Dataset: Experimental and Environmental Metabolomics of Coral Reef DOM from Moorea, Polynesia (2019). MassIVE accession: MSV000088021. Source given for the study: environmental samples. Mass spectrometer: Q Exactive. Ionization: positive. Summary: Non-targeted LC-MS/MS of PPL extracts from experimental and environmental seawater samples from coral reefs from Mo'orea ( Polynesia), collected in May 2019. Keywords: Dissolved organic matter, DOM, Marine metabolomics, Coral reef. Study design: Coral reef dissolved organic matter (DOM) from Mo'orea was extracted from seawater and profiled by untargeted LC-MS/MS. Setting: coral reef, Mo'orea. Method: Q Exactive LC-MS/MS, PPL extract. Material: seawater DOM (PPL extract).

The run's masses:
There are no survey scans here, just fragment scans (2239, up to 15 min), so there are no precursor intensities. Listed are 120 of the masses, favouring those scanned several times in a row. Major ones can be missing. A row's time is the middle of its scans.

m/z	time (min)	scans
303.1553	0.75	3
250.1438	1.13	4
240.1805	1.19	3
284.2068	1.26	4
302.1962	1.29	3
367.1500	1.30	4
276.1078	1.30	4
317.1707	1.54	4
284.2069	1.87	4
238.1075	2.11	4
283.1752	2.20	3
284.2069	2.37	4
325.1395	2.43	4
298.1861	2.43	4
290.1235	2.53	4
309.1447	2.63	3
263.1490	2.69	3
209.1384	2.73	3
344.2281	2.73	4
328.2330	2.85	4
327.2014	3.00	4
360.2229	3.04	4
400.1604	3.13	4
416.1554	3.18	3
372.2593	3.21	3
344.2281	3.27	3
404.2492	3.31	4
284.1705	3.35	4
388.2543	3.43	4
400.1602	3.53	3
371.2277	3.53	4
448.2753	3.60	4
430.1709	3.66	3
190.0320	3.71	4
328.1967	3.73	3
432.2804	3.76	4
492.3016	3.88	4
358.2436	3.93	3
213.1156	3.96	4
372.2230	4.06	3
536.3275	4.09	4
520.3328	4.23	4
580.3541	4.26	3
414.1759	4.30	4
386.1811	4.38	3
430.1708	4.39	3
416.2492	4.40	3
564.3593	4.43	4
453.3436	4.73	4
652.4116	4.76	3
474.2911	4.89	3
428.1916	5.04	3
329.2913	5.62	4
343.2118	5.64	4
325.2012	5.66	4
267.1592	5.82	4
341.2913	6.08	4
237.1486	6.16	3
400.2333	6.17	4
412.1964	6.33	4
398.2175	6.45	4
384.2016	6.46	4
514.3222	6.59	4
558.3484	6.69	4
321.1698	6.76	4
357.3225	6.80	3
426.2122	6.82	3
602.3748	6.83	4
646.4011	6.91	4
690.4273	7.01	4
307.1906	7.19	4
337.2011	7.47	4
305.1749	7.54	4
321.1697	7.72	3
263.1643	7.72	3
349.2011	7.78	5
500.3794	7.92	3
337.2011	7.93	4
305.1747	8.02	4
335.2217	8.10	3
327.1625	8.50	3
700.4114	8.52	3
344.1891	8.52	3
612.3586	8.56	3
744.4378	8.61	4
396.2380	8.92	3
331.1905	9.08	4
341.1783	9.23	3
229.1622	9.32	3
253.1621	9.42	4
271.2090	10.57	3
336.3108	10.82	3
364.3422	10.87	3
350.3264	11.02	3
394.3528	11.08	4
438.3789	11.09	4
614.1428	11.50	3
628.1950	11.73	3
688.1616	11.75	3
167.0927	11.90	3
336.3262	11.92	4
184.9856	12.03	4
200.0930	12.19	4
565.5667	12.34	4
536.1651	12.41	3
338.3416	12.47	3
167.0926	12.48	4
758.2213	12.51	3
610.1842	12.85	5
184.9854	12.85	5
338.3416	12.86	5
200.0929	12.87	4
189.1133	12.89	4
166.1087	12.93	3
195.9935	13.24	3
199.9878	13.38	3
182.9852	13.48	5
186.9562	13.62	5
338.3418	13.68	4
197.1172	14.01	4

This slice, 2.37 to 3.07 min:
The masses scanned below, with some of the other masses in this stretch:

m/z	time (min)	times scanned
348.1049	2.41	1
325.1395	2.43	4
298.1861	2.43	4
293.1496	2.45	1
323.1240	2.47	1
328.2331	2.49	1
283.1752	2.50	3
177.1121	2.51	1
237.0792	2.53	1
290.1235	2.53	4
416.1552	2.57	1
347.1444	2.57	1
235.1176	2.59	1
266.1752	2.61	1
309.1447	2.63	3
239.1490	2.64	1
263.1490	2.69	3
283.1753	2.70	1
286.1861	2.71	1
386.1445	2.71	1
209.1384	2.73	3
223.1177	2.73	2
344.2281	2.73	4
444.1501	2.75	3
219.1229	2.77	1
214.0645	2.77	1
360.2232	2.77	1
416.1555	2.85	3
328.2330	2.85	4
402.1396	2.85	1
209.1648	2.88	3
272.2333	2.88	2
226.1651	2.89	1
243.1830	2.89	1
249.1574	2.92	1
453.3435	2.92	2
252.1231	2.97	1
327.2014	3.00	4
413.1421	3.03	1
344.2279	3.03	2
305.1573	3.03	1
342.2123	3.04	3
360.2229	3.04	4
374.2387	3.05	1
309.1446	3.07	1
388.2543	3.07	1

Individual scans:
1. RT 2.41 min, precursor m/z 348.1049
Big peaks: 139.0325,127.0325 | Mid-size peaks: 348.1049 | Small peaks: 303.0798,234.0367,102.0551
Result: Ion formula probably C13H22N3O4S2+.
Peak assignments: 102.0551 C4H8NO2+; 127.0325 C5H7N2S+; 139.0325 C6H7N2S+; 234.0367 C7H12N3O2S2+ (C6H10O2 lost); 348.1049 C13H22N3O4S2+ (precursor)

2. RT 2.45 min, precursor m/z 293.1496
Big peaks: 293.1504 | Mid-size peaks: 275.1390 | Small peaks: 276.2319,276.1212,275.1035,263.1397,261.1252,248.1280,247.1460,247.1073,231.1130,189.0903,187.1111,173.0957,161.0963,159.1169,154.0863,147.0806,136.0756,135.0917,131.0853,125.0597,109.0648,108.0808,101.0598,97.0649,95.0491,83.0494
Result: Ion formula probably C15H21N2O4+.
Peak assignments: 83.0494 C5H7O+; 95.0491 C6H7O+ (C9H14N2O3 lost); 97.0649 C6H9O+ (C9H12N2O3 lost); 101.0598 C5H9O2+ (C10H12N2O2 lost); 108.0808 C7H10N+ (C8H11NO4 lost); 109.0648 C7H9O+ (C8H12N2O3 lost); 125.0597 C7H9O2+ (C8H12N2O2 lost); 131.0853 C10H11+ (C5H10N2O4 lost); 135.0917 C8H11N2+ (C7H10O4 lost); 136.0756 C8H10NO+ (C7H11NO3 lost); 147.0806 C10H11O+ (C5H10N2O3 lost); 154.0863 C8H12NO2+ (C7H9NO2 lost); 159.1169 C12H15+ (C3H6N2O4 lost); 161.0963 C11H13O+ (C4H8N2O3 lost); 173.0957 C12H13O+ (C3H8N2O3 lost); 187.1111 C13H15O+ (C2H6N2O3 lost); 189.0903 C12H13O2+ (C3H8N2O2 lost); 231.1130 C13H15N2O2+ (C2H6O2 lost); 247.1073 C13H15N2O3+ (C2H6O lost); 248.1280 C14H18NO3+ (CH3NO lost); 263.1397 C14H19N2O3+ (CH2O lost); 275.1390 C15H19N2O3+ (H2O lost); 293.1504 C15H21N2O4+ (precursor)

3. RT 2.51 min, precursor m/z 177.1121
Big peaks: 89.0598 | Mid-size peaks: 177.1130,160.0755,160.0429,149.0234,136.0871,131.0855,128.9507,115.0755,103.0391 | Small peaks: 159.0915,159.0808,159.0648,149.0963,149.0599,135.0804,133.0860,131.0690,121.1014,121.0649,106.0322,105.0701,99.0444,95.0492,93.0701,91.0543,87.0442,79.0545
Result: The ion is C8H17O4+.
Peak assignments: 79.0545 C6H7+; 87.0442 C4H7O2+ (C4H10O2 lost); 89.0598 C4H9O2+ (C4H8O2 lost); 91.0543 C7H7+; 93.0701 C7H9+; 95.0492 C6H7O+; 99.0444 C5H7O2+; 103.0391 C4H7O3+ (C4H10O lost); 105.0701 C8H9+; 115.0755 C6H11O2+ (C2H6O2 lost); 133.0860 C6H13O3+ (C2H4O lost); 177.1130 C8H17O4+ (precursor)

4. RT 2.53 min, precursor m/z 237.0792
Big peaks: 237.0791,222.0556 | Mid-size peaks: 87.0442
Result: Fragments with one fitting formula: 87.0442 C4H7O2+. Formula candidates: C9H17O5S+ 0.20.

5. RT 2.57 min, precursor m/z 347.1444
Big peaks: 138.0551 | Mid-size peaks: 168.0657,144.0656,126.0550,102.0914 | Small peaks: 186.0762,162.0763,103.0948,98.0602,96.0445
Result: [M+H-H2O]+ of C14H24N2O9; best candidate, uncertain: (NAM)-A, CC(=O)NC1C(O)OC(CO)C(O)C1OC(C)C(=O)NC(C)C(=O)O. Class: Organooxygen compounds.
Peak assignments: 96.0445 C5H6NO+; 98.0602 C5H8NO+; 102.0914 C5H12NO+; 126.0550 C6H8NO2+; 138.0551 C7H8NO2+; 144.0656 C6H10NO3+; 162.0763 C6H12NO4+ (C8H11NO4 lost); 168.0657 C8H10NO3+ (C6H13NO5 lost); 186.0762 C8H12NO4+ (C6H11NO4 lost)
Candidates for C14H24N2O9 [M+H-H2O]+, with the chance of each: (NAM)-A, CC(=O)NC1C(O)OC(CO)C(O)C1OC(C)C(=O)NC(C)C(=O)O (0.51); not listed (0.49)

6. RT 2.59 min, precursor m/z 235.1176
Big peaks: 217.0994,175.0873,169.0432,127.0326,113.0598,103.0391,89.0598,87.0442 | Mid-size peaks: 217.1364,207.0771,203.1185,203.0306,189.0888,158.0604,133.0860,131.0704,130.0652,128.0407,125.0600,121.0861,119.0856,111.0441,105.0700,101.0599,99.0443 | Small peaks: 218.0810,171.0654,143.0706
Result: Ion C10H19O6+, likely [M+H]+ of C10H18O6; structure open. A better scan would help confirm this.
Peak assignments: 87.0442 C4H7O2+ (C6H12O4 lost); 89.0598 C4H9O2+ (C6H10O4 lost); 99.0443 C5H7O2+ (C5H12O4 lost); 101.0599 C5H9O2+ (C5H10O4 lost); 103.0391 C4H7O3+ (C6H12O3 lost); 105.0700 C8H9+; 111.0441 C6H7O2+; 113.0598 C6H9O2+ (C4H10O4 lost); 119.0856 C9H11+; 121.0861 C5H13O3+ (C5H6O3 lost); 125.0600 C7H9O2+; 131.0704 C6H11O3+ (C4H8O3 lost); 133.0860 C6H13O3+ (C4H6O3 lost); 143.0706 C7H11O3+ (C3H8O3 lost); 171.0654 C8H11O4+

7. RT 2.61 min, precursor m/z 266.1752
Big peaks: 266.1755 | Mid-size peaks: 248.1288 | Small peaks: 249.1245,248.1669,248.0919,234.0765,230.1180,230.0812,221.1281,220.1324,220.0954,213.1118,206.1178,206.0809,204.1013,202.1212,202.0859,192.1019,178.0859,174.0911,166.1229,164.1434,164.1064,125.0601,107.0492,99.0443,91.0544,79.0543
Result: Ion formula probably C15H24NO3+.

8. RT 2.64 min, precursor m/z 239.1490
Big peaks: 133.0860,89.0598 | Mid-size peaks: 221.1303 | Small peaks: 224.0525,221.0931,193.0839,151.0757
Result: [M+H]+ of C10H22O6; best candidate, uncertain: pentaethylene glycol, OCCOCCOCCOCCOCCO.
Peak assignments: 89.0598 C4H9O2+ (C6H14O4 lost); 133.0860 C6H13O3+ (C4H10O3 lost); 151.0757 C9H11O2+
Candidates for C10H22O6 [M+H]+, with the chance of each: pentaethylene glycol, OCCOCCOCCOCCOCCO (0.52); not listed (0.48)

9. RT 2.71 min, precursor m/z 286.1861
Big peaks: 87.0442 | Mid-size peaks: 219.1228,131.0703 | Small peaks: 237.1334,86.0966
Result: Ion C11H28NO7+, likely [M+NH4]+ of C11H24O7; structure open.
Peak assignments: 87.0442 C4H7O2+; 131.0703 C6H11O3+; 219.1228 C10H19O5+; 237.1334 C10H21O6+
Candidates for C11H24O7 [M+NH4]+, with the chance of each: COC(O)COCCOCCOCCOCCO (0.15); not listed (0.85)

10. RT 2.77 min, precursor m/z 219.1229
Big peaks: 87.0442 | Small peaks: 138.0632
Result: Ion formula probably C10H19O5+.
Peak assignments: 87.0442 C4H7O2+ (C6H12O3 lost)

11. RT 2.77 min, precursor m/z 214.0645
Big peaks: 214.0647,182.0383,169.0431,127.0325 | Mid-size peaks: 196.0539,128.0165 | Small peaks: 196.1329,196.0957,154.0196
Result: Ion formula probably C8H12N3O2S+.
Peak assignments: 127.0325 C5H7N2S+ (C3H5NO2 lost); 128.0165 C5H6NOS+ (C3H6N2O lost); 169.0431 C7H9N2OS+ (CH3NO lost); 182.0383 C7H8N3OS+ (CH4O lost); 196.0539 C8H10N3OS+ (H2O lost); 214.0647 C8H12N3O2S+ (precursor)

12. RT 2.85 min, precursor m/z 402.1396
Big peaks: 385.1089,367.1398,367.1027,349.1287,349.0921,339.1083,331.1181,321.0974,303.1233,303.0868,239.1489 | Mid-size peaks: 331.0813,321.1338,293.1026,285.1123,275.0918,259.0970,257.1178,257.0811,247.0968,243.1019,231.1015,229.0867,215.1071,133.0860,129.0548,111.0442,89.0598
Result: Ion C17H24NO10+, likely [M+NH4]+ of C17H20O10; structure open.
Peak assignments: 89.0598 C4H9O2+; 111.0442 C6H7O2+; 129.0548 C6H9O3+; 133.0860 C6H13O3+; 215.1071 C14H15O2+ (C3H9NO8 lost); 229.0867 C14H13O3+; 231.1015 C14H15O3+ (C3H9NO7 lost); 243.1019 C15H15O3+; 247.0968 C14H15O4+ (C3H9NO6 lost); 257.0811 C15H13O4+; 257.1178 C16H17O3+; 259.0970 C15H15O4+; 275.0918 C15H15O5+; 293.1026 C15H17O6+ (C2H7NO4 lost); 303.0868 C16H15O6+; 321.0974 C16H17O7+; 331.0813 C17H15O7+; 339.1083 C16H19O8+ (CH5NO2 lost); 349.0921 C17H17O8+ (2 H2O + NH3 lost); 367.1027 C17H19O9+ (H2O + NH3 lost)

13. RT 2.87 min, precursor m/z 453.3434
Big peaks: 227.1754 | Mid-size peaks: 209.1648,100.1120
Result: The ion is C24H45N4O4+.
Peak assignments: 100.1120 C6H14N+; 209.1648 C12H21N2O+; 227.1754 C12H23N2O2+

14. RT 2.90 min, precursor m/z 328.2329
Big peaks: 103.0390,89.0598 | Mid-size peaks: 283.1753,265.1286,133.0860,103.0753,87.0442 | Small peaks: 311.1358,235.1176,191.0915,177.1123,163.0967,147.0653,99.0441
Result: Ion C14H34NO7+, likely [M+NH4]+ of C14H30O7; structure open.
Peak assignments: 87.0442 C4H7O2+; 89.0598 C4H9O2+; 99.0441 C5H7O2+; 103.0390 C4H7O3+; 103.0753 C5H11O2+; 133.0860 C6H13O3+; 147.0653 C6H11O4+; 163.0967 C7H15O4+; 177.1123 C8H17O4+; 283.1753 C12H27O7+ (C2H7N lost)

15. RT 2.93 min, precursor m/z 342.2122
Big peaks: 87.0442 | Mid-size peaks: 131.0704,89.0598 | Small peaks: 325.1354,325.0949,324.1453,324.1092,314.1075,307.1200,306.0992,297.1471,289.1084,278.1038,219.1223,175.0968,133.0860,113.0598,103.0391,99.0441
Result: Ion C14H32NO8+, likely [M+NH4]+ of C14H28O8; structure open.
Peak assignments: 87.0442 C4H7O2+; 89.0598 C4H9O2+; 99.0441 C5H7O2+; 103.0391 C4H7O3+; 113.0598 C6H9O2+; 131.0704 C6H11O3+; 133.0860 C6H13O3+; 175.0968 C8H15O4+

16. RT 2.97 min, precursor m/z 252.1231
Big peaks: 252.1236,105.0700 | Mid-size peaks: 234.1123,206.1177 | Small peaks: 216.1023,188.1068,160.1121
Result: Ion C13H18NO4+, likely [M+H]+ of C13H17NO4; structure open. Class: Carboxylic acids and derivatives.
Peak assignments: 105.0700 C8H9+ (C5H9NO4 lost); 160.1121 C11H14N+ (C2H4O4 lost); 188.1068 C12H14NO+ (CH2O2 + H2O lost); 206.1177 C12H16NO2+ (CH2O2 lost); 216.1023 C13H14NO2+ (2 H2O lost); 234.1123 C13H16NO3+ (H2O lost); 252.1236 C13H18NO4+ (precursor)
Candidates for C13H17NO4 [M+H]+, with the chance of each: 2-(2-phenylethylamino)pentanedioic acid, O=C(O)CCC(NCCc1ccccc1)C(=O)O (in silico) (0.10); not listed (0.90)

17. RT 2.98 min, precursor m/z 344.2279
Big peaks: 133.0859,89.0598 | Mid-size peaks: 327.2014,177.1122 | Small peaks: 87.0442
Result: Best structure, with high confidence: heptaethylene glycol, OCCOCCOCCOCCOCCOCCOCCO (C14H30O8, [M+NH4]+). Class: Organooxygen compounds.
Peak assignments: 87.0442 C4H7O2+; 89.0598 C4H9O2+ from *CCOCCO; 133.0859 C6H13O3+ from *CCOCCOCCO; 177.1122 C8H17O4+ from *CCOCCOCCOCCO; 327.2014 C14H31O8+ (NH3 lost)
Candidates for C14H30O8 [M+NH4]+, with the chance of each: heptaethylene glycol, OCCOCCOCCOCCOCCOCCOCCO (0.96); not listed (0.04)

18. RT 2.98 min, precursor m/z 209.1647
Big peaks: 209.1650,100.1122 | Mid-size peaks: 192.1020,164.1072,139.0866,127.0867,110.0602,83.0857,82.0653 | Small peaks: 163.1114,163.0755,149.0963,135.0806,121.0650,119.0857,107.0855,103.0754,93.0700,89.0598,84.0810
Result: The ion is C12H21N2O+.
Peak assignments: 82.0653 C5H8N+ (C7H13NO lost); 83.0857 C6H11+ (C6H10N2O lost); 84.0810 C5H10N+ (C7H11NO lost); 93.0700 C7H9+ (C5H12N2O lost); 100.1122 C6H14N+ (C6H7NO lost); 107.0855 C8H11+ (C4H10N2O lost); 110.0602 C6H8NO+ (C6H13N lost); 119.0857 C9H11+ (C3H10N2O lost); 121.0650 C8H9O+ (C4H12N2 lost); 127.0867 C6H11N2O+ (C6H10 lost); 135.0806 C9H11O+ (C3H10N2 lost); 139.0866 C7H11N2O+ (C5H10 lost); 149.0963 C10H13O+ (C2H8N2 lost); 163.1114 C11H15O+ (CH6N2 lost); 164.1072 C10H14NO+ (C2H7N lost); 209.1650 C12H21N2O+ (precursor)

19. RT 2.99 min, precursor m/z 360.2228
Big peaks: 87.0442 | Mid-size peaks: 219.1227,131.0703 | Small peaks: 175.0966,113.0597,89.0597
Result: The ion is C14H34NO9+. This ion alone may not settle the call.
Peak assignments: 87.0442 C4H7O2+; 89.0597 C4H9O2+; 113.0597 C6H9O2+; 131.0703 C6H11O3+; 175.0966 C8H15O4+

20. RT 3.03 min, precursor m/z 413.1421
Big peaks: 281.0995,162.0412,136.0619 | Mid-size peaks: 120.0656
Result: [M+H]+, C15H20N6O8, CC(O)C(NC(=O)Nc1ncnc2c1ncn2C1OC(CO)C(O)C1O)C(=O)O, N6-Threonylcarbamoyladenosine [level 2] Stereochemistry is not determined. Compound class: Purine nucleosides.
Peak assignments: 120.0656 C4H10NO3+ from *NC(C(=O)O)C(C)O; 136.0619 C5H6N5+ protonated adenine; 162.0412 C6H4N5O+; 281.0995 C10H13N6O4+ from *n1cnc2c(NC(=O)NC(C(=O)O)C(C)O)ncnc21

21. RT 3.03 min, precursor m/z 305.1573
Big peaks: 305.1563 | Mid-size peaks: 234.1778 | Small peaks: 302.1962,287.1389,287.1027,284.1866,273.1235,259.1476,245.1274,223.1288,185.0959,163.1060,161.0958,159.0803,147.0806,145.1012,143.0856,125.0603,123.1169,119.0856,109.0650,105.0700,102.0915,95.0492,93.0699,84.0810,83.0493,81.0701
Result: Fragments with one fitting formula: 161.0958 C11H13O+, 145.1012 C11H13+, 143.0856 C11H11+, 125.0603 C7H9O2+, 123.1169 C9H15+, 119.0856 C9H11+, 109.0650 C7H9O+, 105.0700 C8H9+, 102.0915 C5H12NO+, 95.0492 C6H7O+, 93.0699 C7H9+, 84.0810 C5H10N+, 83.0493 C5H7O+, 81.0701 C6H9+.

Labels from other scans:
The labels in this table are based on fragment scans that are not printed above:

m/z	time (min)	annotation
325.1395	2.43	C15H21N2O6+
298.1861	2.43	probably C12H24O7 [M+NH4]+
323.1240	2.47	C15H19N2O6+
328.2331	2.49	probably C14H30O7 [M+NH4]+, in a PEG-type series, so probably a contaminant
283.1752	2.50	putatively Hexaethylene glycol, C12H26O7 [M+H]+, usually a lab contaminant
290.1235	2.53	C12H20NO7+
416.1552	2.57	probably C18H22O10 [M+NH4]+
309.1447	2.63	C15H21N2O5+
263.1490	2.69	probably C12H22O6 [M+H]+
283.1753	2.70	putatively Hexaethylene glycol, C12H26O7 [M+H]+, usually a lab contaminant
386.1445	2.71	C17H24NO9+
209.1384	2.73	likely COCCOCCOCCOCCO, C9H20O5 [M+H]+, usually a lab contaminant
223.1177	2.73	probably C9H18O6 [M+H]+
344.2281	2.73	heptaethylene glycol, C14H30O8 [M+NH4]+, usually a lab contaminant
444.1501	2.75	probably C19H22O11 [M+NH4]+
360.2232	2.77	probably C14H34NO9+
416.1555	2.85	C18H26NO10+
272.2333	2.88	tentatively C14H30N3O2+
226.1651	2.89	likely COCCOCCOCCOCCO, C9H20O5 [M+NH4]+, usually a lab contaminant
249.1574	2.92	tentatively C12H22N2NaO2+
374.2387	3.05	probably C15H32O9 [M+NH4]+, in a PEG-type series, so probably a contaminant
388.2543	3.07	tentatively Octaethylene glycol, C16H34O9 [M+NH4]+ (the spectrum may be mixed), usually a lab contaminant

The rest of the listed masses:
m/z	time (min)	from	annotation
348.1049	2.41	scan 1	tentatively C13H22N3O4S2+
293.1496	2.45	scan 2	tentatively C15H21N2O4+
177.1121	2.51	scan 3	C8H17O4+
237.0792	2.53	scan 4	unassigned
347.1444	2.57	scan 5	tentatively (NAM)-A, C14H24N2O9 [M+H-H2O]+
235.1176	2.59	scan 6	probably C10H18O6 [M+H]+
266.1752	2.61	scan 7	tentatively C15H24NO3+
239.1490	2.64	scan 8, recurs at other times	tentatively pentaethylene glycol, C10H22O6 [M+H]+, usually a lab contaminant (perhaps background, or a peak's tail)
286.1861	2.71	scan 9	probably C11H24O7 [M+NH4]+
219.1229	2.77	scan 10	tentatively C10H19O5+
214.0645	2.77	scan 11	tentatively C8H12N3O2S+
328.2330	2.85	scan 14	probably C14H30O7 [M+NH4]+, in a PEG-type series, so probably a contaminant
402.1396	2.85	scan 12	probably C17H20O10 [M+NH4]+
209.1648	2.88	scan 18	C12H21N2O+
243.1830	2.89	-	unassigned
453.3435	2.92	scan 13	C24H45N4O4+
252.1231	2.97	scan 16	probably C13H17NO4 [M+H]+
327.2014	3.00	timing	probably [M+H]+ of the molecule that gives 344.2279 (heptaethylene glycol), usually a lab contaminant
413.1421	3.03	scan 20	putatively N6-Threonylcarbamoyladenosine, C15H20N6O8 [M+H]+
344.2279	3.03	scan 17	heptaethylene glycol, C14H30O8 [M+NH4]+, usually a lab contaminant
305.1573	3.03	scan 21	unassigned
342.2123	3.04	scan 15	probably C14H28O8 [M+NH4]+
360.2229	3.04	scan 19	probably C14H34NO9+, in a PEG-type series, so probably a contaminant
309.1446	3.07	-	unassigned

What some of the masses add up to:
- At 3.03 min, 2 masses probably come from one molecule, heptaethylene glycol (C14H30O8), usually a lab contaminant: 344.2279 [M+NH4]+ and 327.2014 [M+H]+.